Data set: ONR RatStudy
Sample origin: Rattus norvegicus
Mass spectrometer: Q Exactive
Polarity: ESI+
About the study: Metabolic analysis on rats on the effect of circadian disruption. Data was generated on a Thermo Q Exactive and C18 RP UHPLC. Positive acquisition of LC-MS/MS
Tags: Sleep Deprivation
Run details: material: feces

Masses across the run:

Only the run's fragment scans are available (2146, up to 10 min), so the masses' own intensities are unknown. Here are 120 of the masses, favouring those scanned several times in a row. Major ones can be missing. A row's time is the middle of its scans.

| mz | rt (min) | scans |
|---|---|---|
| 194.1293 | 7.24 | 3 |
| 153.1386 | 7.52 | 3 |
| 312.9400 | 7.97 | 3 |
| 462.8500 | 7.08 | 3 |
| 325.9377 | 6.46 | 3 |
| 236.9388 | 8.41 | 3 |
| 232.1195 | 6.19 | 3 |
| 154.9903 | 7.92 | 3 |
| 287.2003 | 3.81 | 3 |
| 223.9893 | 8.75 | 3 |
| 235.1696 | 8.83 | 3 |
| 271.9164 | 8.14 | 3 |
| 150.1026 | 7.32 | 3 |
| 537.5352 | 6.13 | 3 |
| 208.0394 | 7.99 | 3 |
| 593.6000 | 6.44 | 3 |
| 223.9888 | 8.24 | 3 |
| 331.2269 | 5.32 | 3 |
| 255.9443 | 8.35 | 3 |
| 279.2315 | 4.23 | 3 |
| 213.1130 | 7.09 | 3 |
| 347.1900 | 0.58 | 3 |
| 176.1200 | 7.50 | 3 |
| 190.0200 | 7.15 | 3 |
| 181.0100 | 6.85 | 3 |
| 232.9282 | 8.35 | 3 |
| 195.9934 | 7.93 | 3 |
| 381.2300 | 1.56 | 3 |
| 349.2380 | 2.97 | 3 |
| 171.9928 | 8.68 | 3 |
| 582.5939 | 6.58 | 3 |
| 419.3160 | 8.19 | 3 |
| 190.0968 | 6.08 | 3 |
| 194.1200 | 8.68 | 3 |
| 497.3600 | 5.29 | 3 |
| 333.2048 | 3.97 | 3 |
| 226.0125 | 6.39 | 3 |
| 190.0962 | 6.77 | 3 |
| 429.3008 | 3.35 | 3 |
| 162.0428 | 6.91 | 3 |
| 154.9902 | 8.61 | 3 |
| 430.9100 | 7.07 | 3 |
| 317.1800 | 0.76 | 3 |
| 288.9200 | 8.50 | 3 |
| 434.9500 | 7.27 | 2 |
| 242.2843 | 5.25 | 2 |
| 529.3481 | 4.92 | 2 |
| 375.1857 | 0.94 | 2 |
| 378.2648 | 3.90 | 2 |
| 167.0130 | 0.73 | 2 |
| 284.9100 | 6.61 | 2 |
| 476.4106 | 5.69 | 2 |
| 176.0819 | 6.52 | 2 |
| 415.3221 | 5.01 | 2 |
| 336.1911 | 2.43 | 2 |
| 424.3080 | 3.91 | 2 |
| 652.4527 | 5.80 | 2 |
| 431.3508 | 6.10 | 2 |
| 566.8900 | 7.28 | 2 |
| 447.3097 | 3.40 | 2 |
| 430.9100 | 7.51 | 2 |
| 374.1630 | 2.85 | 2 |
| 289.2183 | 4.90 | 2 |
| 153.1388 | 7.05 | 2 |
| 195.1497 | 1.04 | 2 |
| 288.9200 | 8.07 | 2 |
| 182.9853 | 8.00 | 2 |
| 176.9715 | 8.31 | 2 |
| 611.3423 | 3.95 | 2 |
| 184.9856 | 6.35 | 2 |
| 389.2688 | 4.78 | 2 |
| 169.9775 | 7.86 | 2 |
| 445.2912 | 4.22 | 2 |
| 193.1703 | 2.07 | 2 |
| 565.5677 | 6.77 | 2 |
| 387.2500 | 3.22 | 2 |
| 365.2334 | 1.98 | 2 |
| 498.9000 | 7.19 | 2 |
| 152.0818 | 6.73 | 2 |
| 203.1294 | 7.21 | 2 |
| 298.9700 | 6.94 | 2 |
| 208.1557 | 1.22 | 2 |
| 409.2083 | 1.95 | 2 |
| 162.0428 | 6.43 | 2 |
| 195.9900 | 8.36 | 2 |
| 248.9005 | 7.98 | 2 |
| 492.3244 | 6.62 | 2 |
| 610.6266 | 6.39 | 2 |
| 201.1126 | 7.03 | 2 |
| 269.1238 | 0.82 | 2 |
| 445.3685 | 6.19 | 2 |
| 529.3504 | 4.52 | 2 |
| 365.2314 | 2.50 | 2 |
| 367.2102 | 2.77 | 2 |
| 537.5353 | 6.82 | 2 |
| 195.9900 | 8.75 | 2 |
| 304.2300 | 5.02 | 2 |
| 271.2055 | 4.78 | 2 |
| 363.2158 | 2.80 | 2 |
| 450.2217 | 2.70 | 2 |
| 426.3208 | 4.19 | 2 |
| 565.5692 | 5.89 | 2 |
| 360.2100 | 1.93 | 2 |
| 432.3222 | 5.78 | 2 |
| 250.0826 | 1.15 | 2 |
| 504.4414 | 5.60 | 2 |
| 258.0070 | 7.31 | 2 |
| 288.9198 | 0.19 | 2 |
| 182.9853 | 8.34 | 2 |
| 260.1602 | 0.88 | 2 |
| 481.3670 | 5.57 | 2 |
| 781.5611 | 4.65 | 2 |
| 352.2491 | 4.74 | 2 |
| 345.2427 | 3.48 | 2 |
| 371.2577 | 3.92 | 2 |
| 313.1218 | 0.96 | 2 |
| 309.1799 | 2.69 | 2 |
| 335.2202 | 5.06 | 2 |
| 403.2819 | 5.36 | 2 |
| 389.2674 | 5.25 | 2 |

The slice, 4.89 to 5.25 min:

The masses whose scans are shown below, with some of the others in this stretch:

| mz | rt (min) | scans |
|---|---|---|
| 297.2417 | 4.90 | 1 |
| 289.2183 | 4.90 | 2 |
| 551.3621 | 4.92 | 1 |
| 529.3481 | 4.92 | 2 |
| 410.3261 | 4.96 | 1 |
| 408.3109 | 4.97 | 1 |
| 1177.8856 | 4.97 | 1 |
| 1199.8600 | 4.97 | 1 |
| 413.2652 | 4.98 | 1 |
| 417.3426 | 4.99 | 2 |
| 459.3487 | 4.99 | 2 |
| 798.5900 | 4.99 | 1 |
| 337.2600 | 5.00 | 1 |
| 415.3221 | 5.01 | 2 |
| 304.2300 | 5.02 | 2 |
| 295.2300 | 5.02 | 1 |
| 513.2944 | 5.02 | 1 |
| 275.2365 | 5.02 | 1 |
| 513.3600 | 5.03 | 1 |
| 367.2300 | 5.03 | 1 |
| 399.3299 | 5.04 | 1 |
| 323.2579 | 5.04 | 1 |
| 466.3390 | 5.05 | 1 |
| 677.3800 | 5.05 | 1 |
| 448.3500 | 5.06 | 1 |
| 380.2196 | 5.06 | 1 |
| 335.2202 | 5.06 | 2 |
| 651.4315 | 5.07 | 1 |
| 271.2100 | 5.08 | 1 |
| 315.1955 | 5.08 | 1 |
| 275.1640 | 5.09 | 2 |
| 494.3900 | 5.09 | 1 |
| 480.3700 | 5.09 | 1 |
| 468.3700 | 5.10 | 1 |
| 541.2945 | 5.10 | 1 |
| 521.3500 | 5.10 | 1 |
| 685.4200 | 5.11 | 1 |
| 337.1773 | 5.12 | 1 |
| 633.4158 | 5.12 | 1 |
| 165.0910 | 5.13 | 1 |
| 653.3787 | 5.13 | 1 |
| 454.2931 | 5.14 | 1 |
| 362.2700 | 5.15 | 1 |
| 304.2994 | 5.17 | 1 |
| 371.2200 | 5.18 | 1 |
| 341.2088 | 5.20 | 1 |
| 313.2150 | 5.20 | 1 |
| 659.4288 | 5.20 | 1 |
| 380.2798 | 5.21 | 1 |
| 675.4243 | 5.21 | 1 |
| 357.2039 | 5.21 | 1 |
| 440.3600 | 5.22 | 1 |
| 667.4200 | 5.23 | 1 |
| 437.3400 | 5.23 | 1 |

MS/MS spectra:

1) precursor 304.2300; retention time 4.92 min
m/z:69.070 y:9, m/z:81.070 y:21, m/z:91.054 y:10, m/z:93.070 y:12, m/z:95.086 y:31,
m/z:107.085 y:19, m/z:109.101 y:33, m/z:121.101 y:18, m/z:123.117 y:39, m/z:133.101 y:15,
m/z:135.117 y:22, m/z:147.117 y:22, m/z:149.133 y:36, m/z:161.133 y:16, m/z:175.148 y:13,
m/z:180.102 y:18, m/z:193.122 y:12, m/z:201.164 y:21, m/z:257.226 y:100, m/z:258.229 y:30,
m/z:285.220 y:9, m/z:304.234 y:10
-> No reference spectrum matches. No confident formula. Small ions: 95.086 C7H11+, 93.070 C7H9+, 91.054 C7H7+, 81.070 C6H9+, 69.070 C5H9+.

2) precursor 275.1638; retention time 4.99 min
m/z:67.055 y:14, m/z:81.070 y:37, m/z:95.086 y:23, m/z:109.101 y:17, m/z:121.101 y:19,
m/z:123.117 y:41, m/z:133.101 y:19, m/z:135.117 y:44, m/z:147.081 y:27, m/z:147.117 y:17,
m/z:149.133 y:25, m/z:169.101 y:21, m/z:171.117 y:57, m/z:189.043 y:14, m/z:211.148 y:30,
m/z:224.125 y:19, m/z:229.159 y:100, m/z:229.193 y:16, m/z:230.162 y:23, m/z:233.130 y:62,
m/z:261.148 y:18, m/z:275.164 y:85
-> Tentatively Podocarpic acid, CC1(C(=O)O)CCCC2(C)c3cc(O)ccc3CCC12 (C17H22O3, [M+H]+).
Chance of each structure:
  Podocarpic acid, CC1(C(=O)O)CCCC2(C)c3cc(O)ccc3CCC12 as [M+H]+ (0.62)
  13-Hydroxy-8,11,13-podocarpatrien-18-oic acid, CC1(C(=O)O)CCCC2(C)c3ccc(O)cc3CCC12 as [M+H]+ (0.06)
  CC12CCCC3(OC1=O)C2CC=C1CC(=O)CCC13C as [M+H]+ (0.04)
  CC1(C(=O)O)CCCC2(C)C3CCC(=O)C=C3C(O)CC12 as [M+H-H2O]+ (0.04)
  other (0.24)
Fragment ions:
  67.055 C5H7+
  81.070 C6H9+ (C11H14O3 lost)
  95.086 C7H11+ (C10H12O3 lost)
  109.101 C8H13+ (C9H10O3 lost)
  121.101 C9H13+ (C8H10O3 lost)
  123.117 C9H15+ (C8H8O3 lost)
  133.101 C10H13+ (C7H10O3 lost)
  135.117 C10H15+ (C7H8O3 lost)
  147.081 C10H11O+ (C7H12O2 lost)
  147.117 C11H15+ (C6H8O3 lost)
  149.133 C11H17+ (C6H6O3 lost)
  169.101 C13H13+ (C4H10O3 lost)
  171.117 C13H15+ (C4H8O3 lost)
  211.148 C16H19+ (CH2O2 + H2O lost)
  229.159 C16H21O+ (CH2O2 lost)
  261.148 C16H21O3+ (CH2 lost)
  275.164 C17H23O3+ (precursor)

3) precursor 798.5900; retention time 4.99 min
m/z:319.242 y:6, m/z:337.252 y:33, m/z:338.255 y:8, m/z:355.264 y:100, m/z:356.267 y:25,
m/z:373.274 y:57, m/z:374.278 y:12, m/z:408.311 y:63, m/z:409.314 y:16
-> Best ion formula, uncertain: C48H80NO8+. Another ion of the same compound would help confirm this.
Fragment ions:
  319.242 C24H31+
  337.252 C24H33O+
  355.264 C24H35O2+
  373.274 C24H37O3+
  408.311 C24H42NO4+

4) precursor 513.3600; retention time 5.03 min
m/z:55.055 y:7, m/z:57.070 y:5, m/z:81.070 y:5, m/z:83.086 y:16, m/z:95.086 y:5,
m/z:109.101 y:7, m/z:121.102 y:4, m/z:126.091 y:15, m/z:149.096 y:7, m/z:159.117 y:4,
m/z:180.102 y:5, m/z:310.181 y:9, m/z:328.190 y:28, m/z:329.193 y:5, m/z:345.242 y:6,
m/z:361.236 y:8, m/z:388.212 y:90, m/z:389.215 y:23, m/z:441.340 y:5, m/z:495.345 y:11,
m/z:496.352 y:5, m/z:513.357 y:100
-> Best ion formula, uncertain: C32H49O5+. A better scan would help confirm this. Some main peaks are unassigned, so the spectrum may be mixed.

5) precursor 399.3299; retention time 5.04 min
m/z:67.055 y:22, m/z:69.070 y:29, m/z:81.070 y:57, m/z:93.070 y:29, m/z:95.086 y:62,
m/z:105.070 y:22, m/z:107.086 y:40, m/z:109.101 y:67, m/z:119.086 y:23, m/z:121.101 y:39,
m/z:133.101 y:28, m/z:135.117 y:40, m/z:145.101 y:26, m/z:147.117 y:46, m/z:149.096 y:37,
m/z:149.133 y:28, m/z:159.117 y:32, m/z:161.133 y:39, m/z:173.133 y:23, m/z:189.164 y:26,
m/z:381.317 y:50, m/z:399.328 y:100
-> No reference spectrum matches. Formula candidates: C24H47O2S+, score 0.24. Small ions: 173.133 C13H17+, 161.133 C12H17+, 159.117 C12H15+, 149.133 C11H17+, 147.117 C11H15+, 145.101 C11H13+, 135.117 C10H15+, 133.101 C10H13+, 121.101 C9H13+, 119.086 C9H11+, 109.101 C8H13+, 107.086 C8H11+, 105.070 C8H9+, 95.086 C7H11+, 93.070 C7H9+, 81.070 C6H9+, 69.070 C5H9+, 67.055 C5H7+.

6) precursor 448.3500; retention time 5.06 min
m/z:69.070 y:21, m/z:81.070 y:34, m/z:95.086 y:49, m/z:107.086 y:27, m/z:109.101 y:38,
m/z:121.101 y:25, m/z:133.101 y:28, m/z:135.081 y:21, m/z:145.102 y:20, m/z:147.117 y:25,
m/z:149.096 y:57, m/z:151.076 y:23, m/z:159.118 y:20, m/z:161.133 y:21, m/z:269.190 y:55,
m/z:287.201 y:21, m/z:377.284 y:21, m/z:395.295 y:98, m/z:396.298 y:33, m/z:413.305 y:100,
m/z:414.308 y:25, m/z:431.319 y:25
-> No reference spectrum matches. No confident formula. Small ions: 161.133 C12H17+, 159.118 C12H15+, 147.117 C11H15+, 145.102 C11H13+, 133.101 C10H13+, 121.101 C9H13+, 109.101 C8H13+, 107.086 C8H11+, 95.086 C7H11+, 81.070 C6H9+, 69.070 C5H9+.

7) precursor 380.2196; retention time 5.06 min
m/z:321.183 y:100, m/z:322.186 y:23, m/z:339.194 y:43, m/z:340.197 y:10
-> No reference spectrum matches. Formula candidates: C17H35NO6P+, score 0.41.

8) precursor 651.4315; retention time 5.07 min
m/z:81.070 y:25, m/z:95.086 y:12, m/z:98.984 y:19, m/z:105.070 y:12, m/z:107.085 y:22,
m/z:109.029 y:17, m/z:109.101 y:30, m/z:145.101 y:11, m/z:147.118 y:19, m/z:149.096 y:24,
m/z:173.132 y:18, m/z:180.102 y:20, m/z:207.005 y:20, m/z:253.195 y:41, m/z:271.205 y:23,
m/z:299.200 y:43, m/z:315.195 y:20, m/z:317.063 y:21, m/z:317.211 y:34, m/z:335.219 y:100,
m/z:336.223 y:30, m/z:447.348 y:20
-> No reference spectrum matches. No confident formula. Small ions: 173.132 C13H17+, 147.118 C11H15+, 145.101 C11H13+, 109.101 C8H13+, 109.029 C6H5O2+, 107.085 C8H11+, 105.070 C8H9+, 95.086 C7H11+, 81.070 C6H9+.

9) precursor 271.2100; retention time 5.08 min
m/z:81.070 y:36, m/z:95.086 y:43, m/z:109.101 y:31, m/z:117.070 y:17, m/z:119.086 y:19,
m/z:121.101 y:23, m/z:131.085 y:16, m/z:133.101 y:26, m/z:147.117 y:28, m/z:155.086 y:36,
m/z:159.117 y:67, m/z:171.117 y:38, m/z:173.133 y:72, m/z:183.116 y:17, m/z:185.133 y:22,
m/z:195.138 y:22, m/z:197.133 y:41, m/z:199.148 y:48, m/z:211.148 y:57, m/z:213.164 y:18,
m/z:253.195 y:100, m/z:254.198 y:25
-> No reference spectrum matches. No confident formula. Small ions: 109.101 C8H13+, 95.086 C7H11+, 81.070 C6H9+.

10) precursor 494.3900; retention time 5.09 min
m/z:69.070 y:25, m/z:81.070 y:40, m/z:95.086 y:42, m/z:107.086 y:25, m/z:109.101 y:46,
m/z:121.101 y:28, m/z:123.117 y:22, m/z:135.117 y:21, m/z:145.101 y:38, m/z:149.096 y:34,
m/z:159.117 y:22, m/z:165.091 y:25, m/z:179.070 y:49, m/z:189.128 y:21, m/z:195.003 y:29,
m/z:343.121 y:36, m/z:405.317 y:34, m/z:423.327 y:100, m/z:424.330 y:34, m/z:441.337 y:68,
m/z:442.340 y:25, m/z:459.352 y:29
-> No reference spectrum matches. No confident formula. Neutral losses: H2O + NH3 to 459.352. Small ions: 159.117 C12H15+, 145.101 C11H13+, 135.117 C10H15+, 123.117 C9H15+, 121.101 C9H13+, 109.101 C8H13+, 107.086 C8H11+, 95.086 C7H11+, 81.070 C6H9+, 69.070 C5H9+.

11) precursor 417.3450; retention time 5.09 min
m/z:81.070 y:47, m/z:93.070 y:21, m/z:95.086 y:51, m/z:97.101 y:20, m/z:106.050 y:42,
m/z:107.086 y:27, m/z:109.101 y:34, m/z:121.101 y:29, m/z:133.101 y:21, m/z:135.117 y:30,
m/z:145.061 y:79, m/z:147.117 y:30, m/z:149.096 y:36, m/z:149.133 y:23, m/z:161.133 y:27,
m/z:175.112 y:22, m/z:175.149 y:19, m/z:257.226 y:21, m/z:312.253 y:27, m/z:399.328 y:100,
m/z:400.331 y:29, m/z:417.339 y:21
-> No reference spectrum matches. No confident formula. Small ions: 161.133 C12H17+, 149.133 C11H17+, 147.117 C11H15+, 135.117 C10H15+, 133.101 C10H13+, 121.101 C9H13+, 109.101 C8H13+, 107.086 C8H11+, 106.050 C3H8NO3+, 97.101 C7H13+, 95.086 C7H11+, 93.070 C7H9+, 81.070 C6H9+.

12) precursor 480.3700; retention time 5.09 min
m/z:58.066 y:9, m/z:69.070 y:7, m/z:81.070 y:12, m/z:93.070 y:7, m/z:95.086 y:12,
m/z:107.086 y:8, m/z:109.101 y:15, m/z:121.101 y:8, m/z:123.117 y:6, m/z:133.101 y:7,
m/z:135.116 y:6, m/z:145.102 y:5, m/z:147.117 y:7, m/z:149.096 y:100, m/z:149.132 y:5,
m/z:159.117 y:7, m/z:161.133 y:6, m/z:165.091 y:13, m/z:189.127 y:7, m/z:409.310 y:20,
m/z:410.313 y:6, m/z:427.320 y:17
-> Ion C28H50NO5+, likely [M+NH4]+ of C28H46O5; structure open. A better scan would help confirm this.
Fragment ions:
  69.070 C5H9+
  81.070 C6H9+
  93.070 C7H9+
  95.086 C7H11+
  107.086 C8H11+
  109.101 C8H13+
  121.101 C9H13+
  123.117 C9H15+
  133.101 C10H13+
  135.116 C10H15+
  145.102 C11H13+
  147.117 C11H15+
  149.096 C10H13O+
  149.132 C11H17+
  159.117 C12H15+
  161.133 C12H17+
  165.091 C10H13O2+
  189.127 C13H17O+
  409.310 C28H41O2+
  427.320 C28H43O3+ (2 H2O + NH3 lost)

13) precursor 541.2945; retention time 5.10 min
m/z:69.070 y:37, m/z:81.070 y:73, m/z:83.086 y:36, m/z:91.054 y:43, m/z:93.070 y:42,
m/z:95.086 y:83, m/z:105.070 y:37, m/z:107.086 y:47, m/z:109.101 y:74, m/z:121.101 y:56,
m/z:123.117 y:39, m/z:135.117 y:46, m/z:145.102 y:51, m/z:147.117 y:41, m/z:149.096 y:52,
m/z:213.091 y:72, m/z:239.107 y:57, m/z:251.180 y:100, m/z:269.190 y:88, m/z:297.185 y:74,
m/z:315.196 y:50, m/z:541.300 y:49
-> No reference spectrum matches. Formula candidates: C35H41O5+, score 0.52. Under C35H41O5+: assigned ions: 315.196 C20H27O3+, 297.185 C20H25O2+, 269.190 C19H25O+, 251.180 C19H23+, 239.107 C16H15O2+, 213.091 C14H13O2+, 149.096 C10H13O+, 147.117 C11H15+, 145.102 C11H13+, 135.117 C10H15+, 123.117 C9H15+, 121.101 C9H13+, 109.101 C8H13+, 107.086 C8H11+, 105.070 C8H9+, 95.086 C7H11+, 93.070 C7H9+, 91.054 C7H7+, 83.086 C6H11+, 81.070 C6H9+, 69.070 C5H9+.

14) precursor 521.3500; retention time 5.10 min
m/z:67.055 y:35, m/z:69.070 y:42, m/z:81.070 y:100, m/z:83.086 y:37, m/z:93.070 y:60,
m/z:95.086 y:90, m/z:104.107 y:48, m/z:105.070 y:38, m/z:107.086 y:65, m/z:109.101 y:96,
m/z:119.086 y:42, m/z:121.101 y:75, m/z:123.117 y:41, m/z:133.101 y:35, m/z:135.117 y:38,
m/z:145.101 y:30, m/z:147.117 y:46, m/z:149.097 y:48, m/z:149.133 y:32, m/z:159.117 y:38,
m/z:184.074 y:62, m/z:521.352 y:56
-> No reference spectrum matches. No confident formula. Small ions: 159.117 C12H15+, 149.133 C11H17+, 149.097 C10H13O+, 147.117 C11H15+, 145.101 C11H13+, 135.117 C10H15+, 133.101 C10H13+, 123.117 C9H15+, 121.101 C9H13+, 119.086 C9H11+, 109.101 C8H13+, 107.086 C8H11+, 105.070 C8H9+, 104.107 C5H14NO+, 95.086 C7H11+, 93.070 C7H9+, 83.086 C6H11+, 81.070 C6H9+, 69.070 C5H9+, 67.055 C5H7+.

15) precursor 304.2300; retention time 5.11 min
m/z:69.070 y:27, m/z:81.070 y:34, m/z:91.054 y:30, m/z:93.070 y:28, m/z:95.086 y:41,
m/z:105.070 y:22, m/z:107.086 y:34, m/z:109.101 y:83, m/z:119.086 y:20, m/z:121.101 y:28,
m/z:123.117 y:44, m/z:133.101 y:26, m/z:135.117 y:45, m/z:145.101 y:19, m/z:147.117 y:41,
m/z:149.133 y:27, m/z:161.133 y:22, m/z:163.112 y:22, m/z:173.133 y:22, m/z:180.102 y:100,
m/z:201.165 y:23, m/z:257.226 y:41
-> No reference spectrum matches. No confident formula. Small ions: 95.086 C7H11+, 93.070 C7H9+, 91.054 C7H7+, 81.070 C6H9+, 69.070 C5H9+.

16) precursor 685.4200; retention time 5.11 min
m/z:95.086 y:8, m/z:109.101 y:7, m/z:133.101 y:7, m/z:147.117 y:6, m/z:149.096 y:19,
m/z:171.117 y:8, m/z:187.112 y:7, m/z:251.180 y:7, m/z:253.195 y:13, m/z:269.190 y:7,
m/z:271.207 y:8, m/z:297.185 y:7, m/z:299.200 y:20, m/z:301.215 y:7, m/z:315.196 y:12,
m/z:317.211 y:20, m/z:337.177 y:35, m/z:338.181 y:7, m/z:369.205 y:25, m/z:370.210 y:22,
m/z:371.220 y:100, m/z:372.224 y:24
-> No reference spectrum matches. No confident formula. Small ions: 171.117 C13H15+, 147.117 C11H15+, 133.101 C10H13+, 109.101 C8H13+, 95.086 C7H11+.

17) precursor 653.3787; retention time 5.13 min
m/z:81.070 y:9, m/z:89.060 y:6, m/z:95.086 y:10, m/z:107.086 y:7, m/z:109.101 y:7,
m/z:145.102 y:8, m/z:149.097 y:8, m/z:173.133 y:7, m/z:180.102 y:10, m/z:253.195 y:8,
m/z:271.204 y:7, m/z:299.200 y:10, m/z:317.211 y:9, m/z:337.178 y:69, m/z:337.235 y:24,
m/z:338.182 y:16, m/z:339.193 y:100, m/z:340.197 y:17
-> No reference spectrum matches. No confident formula. Small ions: 173.133 C13H17+, 149.097 C10H13O+, 145.102 C11H13+, 109.101 C8H13+, 107.086 C8H11+, 95.086 C7H11+, 89.060 C4H9O2+, 81.070 C6H9+.

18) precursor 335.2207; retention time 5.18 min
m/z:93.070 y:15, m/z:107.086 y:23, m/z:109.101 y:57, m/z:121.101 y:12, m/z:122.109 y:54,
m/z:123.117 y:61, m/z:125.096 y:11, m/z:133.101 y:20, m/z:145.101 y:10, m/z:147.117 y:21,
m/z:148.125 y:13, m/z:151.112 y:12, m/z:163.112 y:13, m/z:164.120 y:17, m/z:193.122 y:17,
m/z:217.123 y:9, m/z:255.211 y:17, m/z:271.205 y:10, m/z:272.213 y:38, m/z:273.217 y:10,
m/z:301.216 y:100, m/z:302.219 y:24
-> Ion C20H31O4+, likely [M+H]+ of C20H30O4; structure open.
Chance of each structure for C20H30O4 [M+H]+:
  9,13-Epidioxy-8(14)-abieten-18-oic acid, CC(C)C12C=C3CCC4C(C)(C(=O)O)CCCC4(C)C3(CC1)OO2 (0.12)
  CC(C)(OO)C1=CC2=CCC3C(C)(C(=O)O)CCCC3(C)C2CC1 (0.05)
  CC(C)C1=CC23CCC4C(C)(C(=O)O)CCCC4(C)C2CC1OO3 (0.04)
  other (0.79)
Fragment ions:
  93.070 C7H9+
  107.086 C8H11+
  109.101 C8H13+
  121.101 C9H13+
  123.117 C9H15+
  125.096 C8H13O+
  133.101 C10H13+
  145.101 C11H13+ (C9H18O4 lost)
  147.117 C11H15+ (C9H16O4 lost)
  148.125 C11H16+•
  151.112 C10H15O+ (C10H16O3 lost)
  163.112 C11H15O+ (C9H16O3 lost)
  164.120 C11H16O+•
  193.122 C12H17O2+ (C8H14O2 lost)
  217.123 C14H17O2+ (C6H14O2 lost)
  255.211 C19H27+ (CH4O4 lost)
  271.205 C19H27O+ (CH2O2 + H2O lost)
  272.213 C19H28O+•

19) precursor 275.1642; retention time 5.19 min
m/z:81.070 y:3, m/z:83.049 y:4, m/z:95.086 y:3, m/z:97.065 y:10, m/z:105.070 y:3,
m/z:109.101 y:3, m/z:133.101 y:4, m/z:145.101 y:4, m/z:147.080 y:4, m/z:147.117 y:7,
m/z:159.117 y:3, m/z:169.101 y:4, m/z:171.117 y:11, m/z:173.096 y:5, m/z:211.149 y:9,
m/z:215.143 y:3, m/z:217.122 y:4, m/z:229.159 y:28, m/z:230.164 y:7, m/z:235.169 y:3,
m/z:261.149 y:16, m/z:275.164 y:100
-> Tentatively CC12CCCC3(OC1=O)C2CC=C1CC(=O)CCC13C or a related isomer (C17H22O3, [M+H]+).
Chance of each structure for C17H22O3 [M+H]+:
  CC12CCCC3(OC1=O)C2CC=C1CC(=O)CCC13C (0.12)
  CC1(C(=O)O)CCCC2(C)C3=CC(=O)CCC3=CCC12 (0.07)
  CC12CCC(=O)C=C1CCC1C2=CCCC1(C)C(=O)O (0.06)
  CC1C(=O)CCC2(C)C1=CCC1(C(=O)O)CCCC=C21 (0.05)
  other (0.70)
Fragment ions:
  81.070 C6H9+ (C11H14O3 lost)
  83.049 C5H7O+ (C12H16O2 lost)
  95.086 C7H11+ (C10H12O3 lost)
  97.065 C6H9O+ (C11H14O2 lost)
  105.070 C8H9+ (C9H14O3 lost)
  109.101 C8H13+ (C9H10O3 lost)
  133.101 C10H13+ (C7H10O3 lost)
  145.101 C11H13+ (C6H10O3 lost)
  147.080 C10H11O+ (C7H12O2 lost)
  147.117 C11H15+ (C6H8O3 lost)
  159.117 C12H15+ (C5H8O3 lost)
  169.101 C13H13+ (C4H10O3 lost)
  171.117 C13H15+ (C4H8O3 lost)
  173.096 C12H13O+ (C5H10O2 lost)
  211.149 C16H19+ (CH2O2 + H2O lost)
  215.143 C15H19O+ (C2H4O2 lost)
  217.122 C14H17O2+ (C3H6O lost)
  229.159 C16H21O+ (CH2O2 lost)
  261.149 C16H21O3+ (CH2 lost)
  275.164 C17H23O3+ (precursor)

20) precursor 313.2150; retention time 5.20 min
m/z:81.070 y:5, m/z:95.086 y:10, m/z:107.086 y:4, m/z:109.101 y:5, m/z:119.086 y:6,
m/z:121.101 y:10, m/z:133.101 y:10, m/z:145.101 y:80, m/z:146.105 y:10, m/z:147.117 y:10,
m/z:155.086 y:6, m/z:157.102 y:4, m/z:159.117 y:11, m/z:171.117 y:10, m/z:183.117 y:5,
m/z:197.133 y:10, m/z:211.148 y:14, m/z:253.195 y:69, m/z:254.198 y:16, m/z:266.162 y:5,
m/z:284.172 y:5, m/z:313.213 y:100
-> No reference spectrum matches. Formula candidates: C21H29O2+, score 0.27. Neutral losses: C2H4O2 to 253.195. Small ions: 171.117 C13H15+, 159.117 C12H15+, 157.102 C12H13+, 155.086 C12H11+, 147.117 C11H15+, 145.101 C11H13+, 133.101 C10H13+, 121.101 C9H13+, 119.086 C9H11+, 109.101 C8H13+, 107.086 C8H11+, 95.086 C7H11+, 81.070 C6H9+.

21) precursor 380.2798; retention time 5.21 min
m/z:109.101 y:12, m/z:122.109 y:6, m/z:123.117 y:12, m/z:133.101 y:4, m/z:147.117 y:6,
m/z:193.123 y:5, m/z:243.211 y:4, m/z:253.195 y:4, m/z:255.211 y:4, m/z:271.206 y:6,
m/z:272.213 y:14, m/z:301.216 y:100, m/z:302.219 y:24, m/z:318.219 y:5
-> Ion C22H38NO4+, likely [M+NH4]+ of C22H34O4; structure open. Class: Prenol lipids.
Fragment ions:
  109.101 C8H13+
  123.117 C9H15+
  133.101 C10H13+
  147.117 C11H15+
  193.123 C12H17O2+ (C10H21NO2 lost)
  243.211 C18H27+ (C4H11NO4 lost)
  253.195 C19H25+
  255.211 C19H27+
  271.206 C19H27O+
  272.213 C19H28O+•
  301.216 C20H29O2+

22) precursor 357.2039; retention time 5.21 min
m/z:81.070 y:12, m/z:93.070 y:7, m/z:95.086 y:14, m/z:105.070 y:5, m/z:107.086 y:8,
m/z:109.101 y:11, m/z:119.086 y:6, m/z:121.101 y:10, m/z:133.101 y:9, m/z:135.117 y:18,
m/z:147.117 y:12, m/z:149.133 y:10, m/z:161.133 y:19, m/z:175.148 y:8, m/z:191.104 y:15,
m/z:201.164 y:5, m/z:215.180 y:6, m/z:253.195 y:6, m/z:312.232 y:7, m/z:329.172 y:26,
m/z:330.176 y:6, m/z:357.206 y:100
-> Best ion formula, uncertain: C20H30NaO4+. A better scan would help confirm this.
Fragment ions:
  81.070 C6H9+
  93.070 C7H9+
  95.086 C7H11+
  105.070 C8H9+
  107.086 C8H11+
  109.101 C8H13+
  119.086 C9H11+
  121.101 C9H13+
  133.101 C10H13+
  135.117 C10H15+
  147.117 C11H15+
  149.133 C11H17+
  161.133 C12H17+ (C8H13NaO4 lost)
  175.148 C13H19+ (C7H11NaO4 lost)
  191.104 C10H16NaO2+ (C10H14O2 lost)
  201.164 C15H21+ (C5H9NaO4 lost)
  215.180 C16H23+ (C4H7NaO4 lost)
  253.195 C19H25+
  329.172 C18H26NaO4+ (C2H4 lost)
  357.206 C20H30NaO4+ (precursor)

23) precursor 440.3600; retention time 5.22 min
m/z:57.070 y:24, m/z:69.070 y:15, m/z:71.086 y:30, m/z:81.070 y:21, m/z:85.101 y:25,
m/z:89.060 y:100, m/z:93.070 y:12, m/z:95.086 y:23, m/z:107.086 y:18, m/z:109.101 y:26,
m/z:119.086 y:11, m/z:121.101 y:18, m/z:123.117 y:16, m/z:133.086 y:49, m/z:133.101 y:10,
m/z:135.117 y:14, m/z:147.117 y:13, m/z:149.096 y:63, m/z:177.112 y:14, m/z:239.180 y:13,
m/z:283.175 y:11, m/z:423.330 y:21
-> Ion C22H50NO7+, likely [M+NH4]+ of C22H46O7; structure open. Class: Organooxygen compounds. A better scan would help confirm this.
Chance of each structure for C22H46O7 [M+NH4]+:
  CCCCCCCCCCOCCOCCOCCOCCOCCOCCO (0.41)
  CC(C)CCCCCCCOCCOCCOCCOCCOCCOCCO (0.05)
  other (0.54)
Fragment ions:
  57.070 C4H9+
  69.070 C5H9+
  71.086 C5H11+
  81.070 C6H9+
  85.101 C6H13+
  89.060 C4H9O2+
  93.070 C7H9+
  95.086 C7H11+
  107.086 C8H11+
  109.101 C8H13+
  119.086 C9H11+
  121.101 C9H13+
  123.117 C9H15+
  133.086 C6H13O3+
  133.101 C10H13+
  135.117 C10H15+
  147.117 C11H15+
  149.096 C10H13O+
  177.112 C8H17O4+
  239.180 C18H23+
  283.175 C12H27O7+ (C10H23N lost)
  423.330 C22H47O7+ (NH3 lost)

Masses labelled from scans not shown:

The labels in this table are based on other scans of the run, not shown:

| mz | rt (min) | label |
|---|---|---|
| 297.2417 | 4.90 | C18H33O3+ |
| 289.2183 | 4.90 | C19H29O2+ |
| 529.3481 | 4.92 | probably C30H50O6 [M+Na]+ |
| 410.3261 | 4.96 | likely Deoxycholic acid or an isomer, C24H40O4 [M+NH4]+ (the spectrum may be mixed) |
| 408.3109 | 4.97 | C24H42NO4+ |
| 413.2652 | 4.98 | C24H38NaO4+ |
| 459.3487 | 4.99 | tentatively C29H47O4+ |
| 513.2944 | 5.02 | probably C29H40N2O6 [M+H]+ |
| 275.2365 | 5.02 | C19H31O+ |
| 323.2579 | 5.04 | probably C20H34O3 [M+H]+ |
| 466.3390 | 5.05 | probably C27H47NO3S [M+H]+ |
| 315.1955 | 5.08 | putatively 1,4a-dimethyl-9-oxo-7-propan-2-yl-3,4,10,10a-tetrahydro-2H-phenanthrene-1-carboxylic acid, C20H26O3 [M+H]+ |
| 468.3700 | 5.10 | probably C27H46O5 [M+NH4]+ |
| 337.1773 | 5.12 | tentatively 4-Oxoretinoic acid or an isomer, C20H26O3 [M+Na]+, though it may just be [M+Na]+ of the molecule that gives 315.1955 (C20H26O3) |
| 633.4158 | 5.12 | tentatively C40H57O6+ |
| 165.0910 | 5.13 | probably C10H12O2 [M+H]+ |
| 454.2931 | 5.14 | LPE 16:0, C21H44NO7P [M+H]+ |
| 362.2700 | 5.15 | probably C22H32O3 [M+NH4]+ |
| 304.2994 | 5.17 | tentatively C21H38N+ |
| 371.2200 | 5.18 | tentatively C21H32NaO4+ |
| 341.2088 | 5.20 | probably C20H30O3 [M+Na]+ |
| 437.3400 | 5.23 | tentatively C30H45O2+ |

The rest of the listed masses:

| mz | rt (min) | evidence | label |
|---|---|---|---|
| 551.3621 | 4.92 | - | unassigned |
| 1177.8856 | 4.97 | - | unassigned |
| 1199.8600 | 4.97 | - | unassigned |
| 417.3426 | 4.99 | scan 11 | unassigned |
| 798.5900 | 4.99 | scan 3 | tentatively C48H80NO8+ |
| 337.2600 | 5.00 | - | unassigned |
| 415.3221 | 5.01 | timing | probably [M+H-2H2O]+ of the molecule that gives 468.3700 (C27H46O5) |
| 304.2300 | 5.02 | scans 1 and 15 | unassigned |
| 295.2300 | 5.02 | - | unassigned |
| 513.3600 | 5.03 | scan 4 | tentatively C32H49O5+ (the spectrum may be mixed) |
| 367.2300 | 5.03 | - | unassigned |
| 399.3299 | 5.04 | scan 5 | unassigned |
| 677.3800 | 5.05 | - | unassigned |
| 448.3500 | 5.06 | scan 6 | unassigned |
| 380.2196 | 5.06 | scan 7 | unassigned |
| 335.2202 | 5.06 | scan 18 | probably C20H30O4 [M+H]+ |
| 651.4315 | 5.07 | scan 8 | unassigned |
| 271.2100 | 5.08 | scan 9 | unassigned |
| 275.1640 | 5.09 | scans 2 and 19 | tentatively Podocarpic acid, C17H22O3 [M+H]+ |
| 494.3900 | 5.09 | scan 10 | unassigned |
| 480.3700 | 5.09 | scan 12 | probably C28H46O5 [M+NH4]+ |
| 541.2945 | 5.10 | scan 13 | unassigned |
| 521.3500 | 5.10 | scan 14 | unassigned |
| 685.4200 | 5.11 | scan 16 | unassigned |
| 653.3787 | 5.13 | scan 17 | unassigned |
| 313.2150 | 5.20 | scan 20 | unassigned |
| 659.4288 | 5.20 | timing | probably [2M+Na]+ of the molecule that gives 341.2088 (C20H30O3) |
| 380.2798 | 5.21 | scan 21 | probably C22H34O4 [M+NH4]+ |
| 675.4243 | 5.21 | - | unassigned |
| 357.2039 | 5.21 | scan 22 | tentatively C20H30NaO4+ |
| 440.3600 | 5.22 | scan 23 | probably C22H46O7 [M+NH4]+ |
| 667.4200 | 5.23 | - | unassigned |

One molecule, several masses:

- At 5.10 min, 2 masses probably come from one molecule, C27H46O5: 468.3700 [M+NH4]+ and 415.3221 [M+H-2H2O]+.
- At 5.20 min, 2 masses probably come from one molecule, C20H30O3: 341.2088 [M+Na]+ and 659.4288 [2M+Na]+.